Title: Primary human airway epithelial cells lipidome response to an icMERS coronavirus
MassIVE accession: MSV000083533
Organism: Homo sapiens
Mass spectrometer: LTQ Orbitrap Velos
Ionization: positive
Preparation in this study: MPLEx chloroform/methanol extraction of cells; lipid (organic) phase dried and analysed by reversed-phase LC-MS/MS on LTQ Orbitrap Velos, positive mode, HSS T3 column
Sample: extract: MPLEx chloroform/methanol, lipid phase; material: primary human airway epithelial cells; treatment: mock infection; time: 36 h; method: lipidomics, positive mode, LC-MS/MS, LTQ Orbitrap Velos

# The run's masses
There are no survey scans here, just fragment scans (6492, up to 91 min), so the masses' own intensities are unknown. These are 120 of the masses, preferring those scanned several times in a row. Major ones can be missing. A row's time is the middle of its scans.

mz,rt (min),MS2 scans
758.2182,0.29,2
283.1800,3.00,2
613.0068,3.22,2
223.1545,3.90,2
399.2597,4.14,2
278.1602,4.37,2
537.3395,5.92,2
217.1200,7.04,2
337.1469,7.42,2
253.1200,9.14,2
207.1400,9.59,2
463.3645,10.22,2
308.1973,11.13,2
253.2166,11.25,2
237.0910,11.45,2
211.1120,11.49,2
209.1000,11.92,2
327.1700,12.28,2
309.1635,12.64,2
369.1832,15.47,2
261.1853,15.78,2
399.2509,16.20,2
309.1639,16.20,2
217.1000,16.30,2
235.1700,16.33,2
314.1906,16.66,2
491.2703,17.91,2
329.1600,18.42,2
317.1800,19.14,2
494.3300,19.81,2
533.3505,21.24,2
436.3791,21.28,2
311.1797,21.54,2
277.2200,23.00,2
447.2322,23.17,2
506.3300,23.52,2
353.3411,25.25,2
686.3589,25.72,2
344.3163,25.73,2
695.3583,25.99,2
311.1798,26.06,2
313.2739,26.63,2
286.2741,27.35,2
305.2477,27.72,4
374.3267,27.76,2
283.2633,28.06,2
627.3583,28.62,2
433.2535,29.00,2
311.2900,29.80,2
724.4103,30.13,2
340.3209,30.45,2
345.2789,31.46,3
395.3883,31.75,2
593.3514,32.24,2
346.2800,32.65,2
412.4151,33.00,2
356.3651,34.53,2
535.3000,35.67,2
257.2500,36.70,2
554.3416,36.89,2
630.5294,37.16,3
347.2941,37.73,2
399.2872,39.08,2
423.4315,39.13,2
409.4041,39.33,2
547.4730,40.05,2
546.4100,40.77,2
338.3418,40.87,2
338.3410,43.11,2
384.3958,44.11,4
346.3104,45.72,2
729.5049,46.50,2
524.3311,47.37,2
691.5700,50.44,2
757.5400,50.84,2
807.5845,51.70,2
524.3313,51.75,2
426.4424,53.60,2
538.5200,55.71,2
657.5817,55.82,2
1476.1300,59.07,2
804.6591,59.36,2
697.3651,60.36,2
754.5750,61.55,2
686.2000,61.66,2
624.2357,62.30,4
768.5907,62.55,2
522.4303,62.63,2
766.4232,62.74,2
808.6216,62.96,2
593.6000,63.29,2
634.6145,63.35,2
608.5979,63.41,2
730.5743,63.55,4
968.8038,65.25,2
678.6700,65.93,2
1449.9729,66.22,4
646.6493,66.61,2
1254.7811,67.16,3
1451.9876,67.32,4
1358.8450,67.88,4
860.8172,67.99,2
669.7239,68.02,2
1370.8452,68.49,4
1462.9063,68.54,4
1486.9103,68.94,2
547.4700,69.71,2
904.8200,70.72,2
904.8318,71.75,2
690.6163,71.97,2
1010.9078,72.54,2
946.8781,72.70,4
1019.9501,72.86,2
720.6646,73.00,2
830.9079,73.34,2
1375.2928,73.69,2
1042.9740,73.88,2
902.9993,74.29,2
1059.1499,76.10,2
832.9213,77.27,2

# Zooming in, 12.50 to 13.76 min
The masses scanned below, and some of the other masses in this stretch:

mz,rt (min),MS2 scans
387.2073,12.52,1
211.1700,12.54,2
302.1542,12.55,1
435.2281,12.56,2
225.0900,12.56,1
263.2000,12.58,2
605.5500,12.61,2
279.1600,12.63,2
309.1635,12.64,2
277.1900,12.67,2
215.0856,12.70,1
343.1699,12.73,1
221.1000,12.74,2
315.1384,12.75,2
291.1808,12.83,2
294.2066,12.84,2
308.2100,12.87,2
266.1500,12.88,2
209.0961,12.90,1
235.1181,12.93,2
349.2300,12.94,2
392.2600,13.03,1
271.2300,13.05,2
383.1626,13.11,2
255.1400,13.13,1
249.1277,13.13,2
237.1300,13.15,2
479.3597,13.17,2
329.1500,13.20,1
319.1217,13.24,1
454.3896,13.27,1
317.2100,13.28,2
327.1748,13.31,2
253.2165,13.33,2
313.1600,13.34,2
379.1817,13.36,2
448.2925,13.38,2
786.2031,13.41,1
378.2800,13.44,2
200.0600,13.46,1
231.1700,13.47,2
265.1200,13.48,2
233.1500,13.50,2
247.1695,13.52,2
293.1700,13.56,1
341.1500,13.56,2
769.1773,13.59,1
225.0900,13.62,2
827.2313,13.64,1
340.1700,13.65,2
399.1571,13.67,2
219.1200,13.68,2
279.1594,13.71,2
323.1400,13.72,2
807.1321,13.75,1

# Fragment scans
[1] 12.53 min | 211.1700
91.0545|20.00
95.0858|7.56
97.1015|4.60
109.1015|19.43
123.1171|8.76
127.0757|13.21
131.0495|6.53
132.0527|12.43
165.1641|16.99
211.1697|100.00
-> Ion C13H23O2+, likely [M+H]+ of C13H22O2; structure open.
Fragment ions: 211.1697: precursor; 165.1641: C12H21+ (loss of CH2O2); 127.0757: C7H11O2+ (loss of C6H12); 123.1171: C9H15+ (loss of C4H8O2); 109.1015: C8H13+; 97.1015: C7H13+; 95.0858: C7H11+; 91.0545: C7H7+
Structure candidates for C13H22O2 [M+H]+, most likely first: 2-heptyl-3,4-dimethyl-2H-furan-5-one, CCCCCCCC1OC(=O)C(C)=C1C 18%; 5-methyl-3-(5-methylheptyl)furan-2(5H)-one, CCC(C)CCCCC1=CC(C)OC1=O 7%; something else 75%

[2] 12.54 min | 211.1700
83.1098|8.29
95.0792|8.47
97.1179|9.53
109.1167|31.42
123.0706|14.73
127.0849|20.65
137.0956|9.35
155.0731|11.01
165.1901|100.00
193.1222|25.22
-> Composition C13H23O2+; not identified further. This scan alone may not settle the call. Much of the strong signal is not assigned to this ion.

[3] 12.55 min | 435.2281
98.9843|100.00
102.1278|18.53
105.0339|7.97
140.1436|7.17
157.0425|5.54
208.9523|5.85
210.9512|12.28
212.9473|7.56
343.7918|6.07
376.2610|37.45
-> Small ions: 140.1436 C9H18N+, 102.1278 C6H16N+. No formula scored well. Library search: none.

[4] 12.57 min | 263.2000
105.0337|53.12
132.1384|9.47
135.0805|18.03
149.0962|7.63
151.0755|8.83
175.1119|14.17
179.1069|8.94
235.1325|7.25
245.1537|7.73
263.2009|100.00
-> Ion formula probably C17H27O2+.
Fragment ions: 263.2009: precursor; 179.1069: C11H15O2+ (loss of C6H12); 175.1119: C12H15O+ (loss of C5H12O); 151.0755: C9H11O2+; 149.0962: C10H13O+; 135.0805: C9H11O+; 105.0337: C7H5O+

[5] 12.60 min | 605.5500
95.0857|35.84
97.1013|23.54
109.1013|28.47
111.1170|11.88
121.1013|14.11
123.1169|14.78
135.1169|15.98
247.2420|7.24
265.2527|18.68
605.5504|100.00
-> Ion C39H73O4+, likely [M+H-H2O]+ of C39H74O5; structure open. Class: Glycerolipids.
Fragment ions: 605.5504: precursor; 265.2527: C18H33O+; 247.2420: C18H31+; 135.1169: C10H15+; 123.1169: C9H15+; 121.1013: C9H13+; 111.1170: C8H15+; 109.1013: C8H13+; 97.1013: C7H13+; 95.0857: C7H11+

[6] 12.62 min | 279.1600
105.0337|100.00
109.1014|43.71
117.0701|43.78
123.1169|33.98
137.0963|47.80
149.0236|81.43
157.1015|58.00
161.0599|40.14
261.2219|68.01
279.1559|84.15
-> Ion formula probably C16H23O4+.
Fragment ions: 161.0599: C10H9O2+; 157.1015: C12H13+; 149.0236: C8H5O3+; 137.0963: C9H13O+; 123.1169: C9H15+; 117.0701: C9H9+; 109.1014: C8H13+; 105.0337: C7H5O+

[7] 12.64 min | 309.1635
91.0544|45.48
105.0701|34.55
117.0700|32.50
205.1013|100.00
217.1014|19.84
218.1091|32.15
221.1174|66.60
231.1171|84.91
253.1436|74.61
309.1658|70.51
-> Mass differences fit C6H6 to 231.1171. Small ions: 117.0700 C9H9+, 105.0701 C8H9+, 91.0544 C7H7+. Possible markers: 91.0544 (benzyl or tropylium). No formula scored well. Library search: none.

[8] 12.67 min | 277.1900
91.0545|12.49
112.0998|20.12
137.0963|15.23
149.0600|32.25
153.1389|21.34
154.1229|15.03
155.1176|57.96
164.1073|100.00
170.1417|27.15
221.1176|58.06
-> Small ions: 164.1073 C10H14NO+, 154.1229 C9H16NO+, 153.1389 C9H17N2+, 137.0963 C9H13O+, 91.0545 C7H7+. No formula scored well. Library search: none.

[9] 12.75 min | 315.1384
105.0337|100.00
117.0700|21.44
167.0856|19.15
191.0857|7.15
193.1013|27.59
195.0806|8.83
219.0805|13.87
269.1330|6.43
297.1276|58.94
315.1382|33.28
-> Ion C22H19O2+, likely [M+H]+ of C22H18O2; structure open.
Fragment ions: 315.1382: precursor; 297.1276: C22H17O+ (loss of H2O); 269.1330: C21H17+ (loss of CH2O2); 219.0805: C16H11O+ (loss of C6H8O); 195.0806: C14H11O+; 193.1013: C15H13+; 191.0857: C15H11+; 167.0856: C13H11+; 117.0700: C9H9+; 105.0337: C7H5O+
Structure candidates for C22H18O2 [M+H]+, most likely first: 1,2,4-triphenylbutane-1,4-dione, O=C(CC(C(=O)c1ccccc1)c1ccccc1)c1ccccc1 46%; something else 54%

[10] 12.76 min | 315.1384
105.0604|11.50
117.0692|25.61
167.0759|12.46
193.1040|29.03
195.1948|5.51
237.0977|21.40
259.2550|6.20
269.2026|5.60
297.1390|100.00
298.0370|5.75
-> Composition C22H19O2+; not identified further. This scan alone may not settle the call. Much of the strong signal is not assigned to this ion.

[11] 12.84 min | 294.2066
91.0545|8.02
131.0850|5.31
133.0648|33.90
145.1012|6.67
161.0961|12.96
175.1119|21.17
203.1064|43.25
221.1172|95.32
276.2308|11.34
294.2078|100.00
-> Ion C17H28NO3+, likely [M+NH4]+ of C17H24O3; structure open. Class: Benzene and substituted derivatives.
Fragment ions: 294.2078: precursor; 221.1172: C13H17O3+ (loss of C4H11N); 175.1119: C12H15O+; 161.0961: C11H13O+; 145.1012: C11H13+; 133.0648: C9H9O+; 131.0850: C10H11+; 91.0545: C7H7+

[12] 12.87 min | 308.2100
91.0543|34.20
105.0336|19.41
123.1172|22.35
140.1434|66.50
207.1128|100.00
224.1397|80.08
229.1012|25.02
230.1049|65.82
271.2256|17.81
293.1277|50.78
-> Small ions: 140.1434 C9H18N+, 123.1172 C9H15+, 91.0543 C7H7+. Possible markers: 91.0543 (benzyl or tropylium). No formula scored well. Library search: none.

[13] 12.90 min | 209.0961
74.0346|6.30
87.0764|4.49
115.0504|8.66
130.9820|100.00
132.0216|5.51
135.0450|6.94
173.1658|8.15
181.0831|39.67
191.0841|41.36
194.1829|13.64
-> Ion formula probably C15H13O+. This scan alone may not settle the call. Much of the strong signal is not assigned to this ion.

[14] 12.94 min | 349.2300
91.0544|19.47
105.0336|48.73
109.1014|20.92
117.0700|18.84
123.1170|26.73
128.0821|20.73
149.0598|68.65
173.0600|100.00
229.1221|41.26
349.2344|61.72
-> Small ions: 123.1170 C9H15+, 117.0700 C9H9+, 109.1014 C8H13+, 91.0544 C7H7+. Possible markers: 91.0544 (benzyl or tropylium). No formula scored well. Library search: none.

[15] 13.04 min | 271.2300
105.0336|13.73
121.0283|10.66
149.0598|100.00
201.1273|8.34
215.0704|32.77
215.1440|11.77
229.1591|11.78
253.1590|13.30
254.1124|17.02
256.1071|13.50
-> No formula scored well. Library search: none.

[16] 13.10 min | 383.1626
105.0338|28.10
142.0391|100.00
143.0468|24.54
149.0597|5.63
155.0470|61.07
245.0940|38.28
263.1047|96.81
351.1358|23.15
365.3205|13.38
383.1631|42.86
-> Ion C24H24NaO3+, likely [M+Na]+ of C24H24O3; structure open.
Fragment ions: 383.1631: precursor; 351.1358: C23H20NaO2+ (loss of CH4O); 263.1047: C16H16NaO2+; 245.0940: C16H14NaO+; 155.0470: C9H8NaO+; 149.0597: C9H9O2+; 143.0468: C8H8NaO+; 142.0391: C8H7NaO+•; 105.0338: C7H5O+

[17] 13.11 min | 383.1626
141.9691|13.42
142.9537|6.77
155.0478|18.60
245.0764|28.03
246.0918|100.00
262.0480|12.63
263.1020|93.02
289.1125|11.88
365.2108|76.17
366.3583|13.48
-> Composition C24H24NaO3+; not identified further. This scan alone may not settle the call. Much of the strong signal is not assigned to this ion.

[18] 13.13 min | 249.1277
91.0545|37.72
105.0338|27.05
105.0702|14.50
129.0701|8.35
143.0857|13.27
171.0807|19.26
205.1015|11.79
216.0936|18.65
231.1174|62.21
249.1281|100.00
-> Composition C18H17O+; not identified further.
Fragment ions: 249.1281: precursor; 231.1174: C18H15+ (loss of H2O); 216.0936: C17H12+•; 205.1015: C16H13+ (loss of C2H4O); 171.0807: C12H11O+ (loss of C6H6); 143.0857: C11H11+; 129.0701: C10H9+; 105.0702: C8H9+; 105.0338: C7H5O+; 91.0545: C7H7+

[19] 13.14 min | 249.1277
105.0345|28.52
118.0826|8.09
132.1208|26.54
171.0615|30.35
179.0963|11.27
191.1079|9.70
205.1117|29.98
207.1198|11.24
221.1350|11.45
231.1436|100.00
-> Composition C18H17O+; not identified further. This scan alone may not settle the call. Much of the strong signal is not assigned to this ion.

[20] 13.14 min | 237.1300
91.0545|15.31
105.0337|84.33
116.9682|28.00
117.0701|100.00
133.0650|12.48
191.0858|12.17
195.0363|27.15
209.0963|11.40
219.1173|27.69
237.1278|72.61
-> Ion C17H17O+, likely [M+H]+ of C17H16O; structure open.
Fragment ions: 237.1278: precursor; 219.1173: C17H15+ (loss of H2O); 209.0963: C15H13O+ (loss of C2H4); 191.0858: C15H11+ (loss of C2H6O); 133.0650: C9H9O+; 117.0701: C9H9+; 105.0337: C7H5O+; 91.0545: C7H7+

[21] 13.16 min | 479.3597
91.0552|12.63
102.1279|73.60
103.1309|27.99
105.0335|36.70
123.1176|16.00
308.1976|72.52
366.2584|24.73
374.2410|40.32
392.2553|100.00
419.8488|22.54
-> Small ions: 123.1176 C9H15+, 102.1279 C6H16N+, 91.0552 C7H7+. No formula scored well. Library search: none.

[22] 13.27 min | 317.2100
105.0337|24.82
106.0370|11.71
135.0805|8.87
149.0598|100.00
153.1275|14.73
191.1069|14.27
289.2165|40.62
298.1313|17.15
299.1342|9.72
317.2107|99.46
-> Ion formula probably C20H29O3+.
Fragment ions: 317.2107: precursor; 289.2165: C19H29O2+ (loss of CO); 191.1069: C12H15O2+; 153.1275: C10H17O+; 149.0598: C9H9O2+; 135.0805: C9H11O+; 105.0337: C7H5O+

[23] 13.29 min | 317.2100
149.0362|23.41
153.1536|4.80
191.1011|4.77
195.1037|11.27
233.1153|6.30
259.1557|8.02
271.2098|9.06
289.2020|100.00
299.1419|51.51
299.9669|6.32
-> Ion formula probably C20H29O3+. This scan alone may not settle the call. Much of the strong signal is not assigned to this ion.

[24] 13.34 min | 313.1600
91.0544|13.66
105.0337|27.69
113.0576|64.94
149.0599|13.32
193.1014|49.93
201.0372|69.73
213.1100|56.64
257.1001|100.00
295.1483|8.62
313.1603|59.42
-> Composition C23H21O+; not identified further. This scan alone may not settle the call. Much of the strong signal is not assigned to this ion.

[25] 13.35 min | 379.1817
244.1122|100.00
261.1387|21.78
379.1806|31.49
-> Formula candidates: C23H24FN2O2+, score 0.22; C26H23N2O+, score 0.20. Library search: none.

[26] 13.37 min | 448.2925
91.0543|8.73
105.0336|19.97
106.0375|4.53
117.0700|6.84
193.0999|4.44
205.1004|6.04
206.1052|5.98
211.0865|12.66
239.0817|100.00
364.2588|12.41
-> Small ions: 117.0700 C9H9+, 91.0543 C7H7+. No formula scored well. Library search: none.

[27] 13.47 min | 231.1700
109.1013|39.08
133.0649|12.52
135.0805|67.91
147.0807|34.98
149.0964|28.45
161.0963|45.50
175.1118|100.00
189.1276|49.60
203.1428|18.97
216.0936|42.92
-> Small ions: 109.1013 C8H13+. No formula scored well. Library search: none.

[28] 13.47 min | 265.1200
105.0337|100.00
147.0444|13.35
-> Ion formula probably C18H17O2+.
Fragment ions: 147.0444: C9H7O2+; 105.0337: C7H5O+

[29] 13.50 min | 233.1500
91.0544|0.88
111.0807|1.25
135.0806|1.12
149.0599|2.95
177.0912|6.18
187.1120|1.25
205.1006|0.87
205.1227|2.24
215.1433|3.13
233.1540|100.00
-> Small ions: 111.0807 C7H11O+. No formula scored well. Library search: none.

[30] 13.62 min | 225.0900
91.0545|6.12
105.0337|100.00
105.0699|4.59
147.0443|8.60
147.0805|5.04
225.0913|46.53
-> Ion C15H13O2+, likely [M+H]+ of C15H12O2; structure open.
Fragment ions: 225.0913: precursor; 147.0443: C9H7O2+ (loss of C6H6); 105.0699: C8H9+; 105.0337: C7H5O+; 91.0545: C7H7+
Structure candidates for C15H12O2 [M+H]+, most likely first: Dibenzoylmethane, O=C(CC(=O)c1ccccc1)c1ccccc1 37%; phenyl-(3-phenyloxiran-2-yl)methanone, O=C(c1ccccc1)C1OC1c1ccccc1 4%; something else 59%

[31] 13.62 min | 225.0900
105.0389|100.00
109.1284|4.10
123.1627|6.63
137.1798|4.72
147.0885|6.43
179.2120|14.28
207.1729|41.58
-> Composition C15H13O2+; not identified further. This scan alone may not settle the call. Much of the strong signal is not assigned to this ion.

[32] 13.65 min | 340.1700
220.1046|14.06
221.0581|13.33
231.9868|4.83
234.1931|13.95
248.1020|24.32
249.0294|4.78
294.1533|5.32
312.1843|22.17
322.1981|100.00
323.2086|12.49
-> Composition C24H22NO+; not identified further. This scan alone may not settle the call. Much of the strong signal is not assigned to this ion.

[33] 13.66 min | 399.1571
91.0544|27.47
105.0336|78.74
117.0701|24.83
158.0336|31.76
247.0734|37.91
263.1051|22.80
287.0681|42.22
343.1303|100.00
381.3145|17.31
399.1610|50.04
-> Small ions: 117.0701 C9H9+, 91.0544 C7H7+. Possible markers: 91.0544 (benzyl or tropylium). Formula candidates: C24H24NaO4+, score 0.12. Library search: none.

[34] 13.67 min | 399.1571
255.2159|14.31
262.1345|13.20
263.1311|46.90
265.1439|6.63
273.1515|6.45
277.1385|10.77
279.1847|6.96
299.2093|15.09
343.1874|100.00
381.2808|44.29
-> Ion formula probably C21H28KO5+.

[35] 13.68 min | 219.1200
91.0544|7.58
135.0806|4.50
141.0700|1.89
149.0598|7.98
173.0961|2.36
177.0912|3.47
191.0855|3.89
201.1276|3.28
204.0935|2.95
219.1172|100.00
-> Small ions: 91.0544 C7H7+. Possible markers: 91.0544 (benzyl or tropylium). No formula scored well. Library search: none.

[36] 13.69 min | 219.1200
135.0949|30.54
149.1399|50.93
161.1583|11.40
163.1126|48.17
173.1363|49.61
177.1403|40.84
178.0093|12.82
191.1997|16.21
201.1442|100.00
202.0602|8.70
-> No formula scored well. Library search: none.

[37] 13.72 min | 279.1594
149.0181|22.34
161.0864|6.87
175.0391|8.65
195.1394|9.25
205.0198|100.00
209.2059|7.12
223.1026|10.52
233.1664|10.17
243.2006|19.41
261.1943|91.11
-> Composition C16H23O4+; not identified further. This scan alone may not settle the call. Much of the strong signal is not assigned to this ion.

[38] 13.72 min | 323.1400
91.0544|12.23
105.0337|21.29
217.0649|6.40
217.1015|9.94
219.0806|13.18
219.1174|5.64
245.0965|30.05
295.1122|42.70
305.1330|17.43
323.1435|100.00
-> Ion formula probably C24H19O+.
Fragment ions: 323.1435: precursor; 305.1330: C24H17+ (loss of H2O); 295.1122: C22H15O+ (loss of C2H4); 245.0965: C18H13O+ (loss of C6H6); 219.1174: C17H15+; 219.0806: C16H11O+; 217.1015: C17H13+; 217.0649: C16H9O+; 105.0337: C7H5O+; 91.0544: C7H7+

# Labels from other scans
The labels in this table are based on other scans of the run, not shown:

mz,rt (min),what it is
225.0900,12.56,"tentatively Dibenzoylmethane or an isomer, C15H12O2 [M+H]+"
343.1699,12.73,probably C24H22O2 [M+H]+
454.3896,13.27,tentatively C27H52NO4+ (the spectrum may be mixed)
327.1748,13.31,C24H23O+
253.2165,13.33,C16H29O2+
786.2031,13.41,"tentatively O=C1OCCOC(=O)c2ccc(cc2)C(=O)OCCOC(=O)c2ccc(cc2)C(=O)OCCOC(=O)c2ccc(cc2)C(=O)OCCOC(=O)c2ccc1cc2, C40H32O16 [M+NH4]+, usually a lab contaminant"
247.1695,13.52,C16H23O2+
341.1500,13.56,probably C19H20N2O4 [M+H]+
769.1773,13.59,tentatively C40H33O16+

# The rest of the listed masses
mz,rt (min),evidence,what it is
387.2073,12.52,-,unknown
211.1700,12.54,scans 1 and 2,probably C13H22O2 [M+H]+
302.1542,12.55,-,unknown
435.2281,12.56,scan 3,unknown
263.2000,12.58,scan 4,tentatively C17H27O2+
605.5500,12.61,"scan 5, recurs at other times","probably C39H74O5 [M+H-H2O]+ (perhaps background, or a peak's tail)"
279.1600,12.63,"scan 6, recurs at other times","tentatively C16H23O4+ (perhaps background, or a peak's tail)"
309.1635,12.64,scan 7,unknown
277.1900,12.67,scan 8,unknown
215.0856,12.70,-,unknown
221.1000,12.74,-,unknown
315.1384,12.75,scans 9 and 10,probably C22H18O2 [M+H]+
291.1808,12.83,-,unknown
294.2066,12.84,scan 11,probably C17H24O3 [M+NH4]+
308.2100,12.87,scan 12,unknown
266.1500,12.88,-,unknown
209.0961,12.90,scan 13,tentatively C15H13O+ (the spectrum may be mixed)
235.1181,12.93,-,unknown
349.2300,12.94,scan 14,unknown
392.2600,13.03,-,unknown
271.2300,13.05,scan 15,unknown
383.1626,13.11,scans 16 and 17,probably C24H24O3 [M+Na]+
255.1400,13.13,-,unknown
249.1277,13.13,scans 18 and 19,C18H17O+
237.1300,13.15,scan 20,probably C17H16O [M+H]+
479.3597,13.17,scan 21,unknown
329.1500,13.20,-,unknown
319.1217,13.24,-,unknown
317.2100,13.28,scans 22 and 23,tentatively C20H29O3+
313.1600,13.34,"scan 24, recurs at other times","probably C23H21O+ (the spectrum may be mixed) (perhaps background, or a peak's tail)"
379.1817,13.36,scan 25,unknown
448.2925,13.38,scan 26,unknown
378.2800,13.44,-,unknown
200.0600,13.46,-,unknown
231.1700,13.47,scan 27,unknown
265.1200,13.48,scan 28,tentatively C18H17O2+
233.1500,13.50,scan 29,unknown
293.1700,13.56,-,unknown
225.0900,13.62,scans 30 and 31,probably C15H12O2 [M+H]+
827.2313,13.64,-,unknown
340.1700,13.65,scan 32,probably C24H22NO+ (the spectrum may be mixed)
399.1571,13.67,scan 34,tentatively C21H28KO5+
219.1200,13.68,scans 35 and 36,unknown
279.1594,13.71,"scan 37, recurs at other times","probably C16H23O4+ (the spectrum may be mixed) (perhaps background, or a peak's tail)"
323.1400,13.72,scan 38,tentatively C24H19O+
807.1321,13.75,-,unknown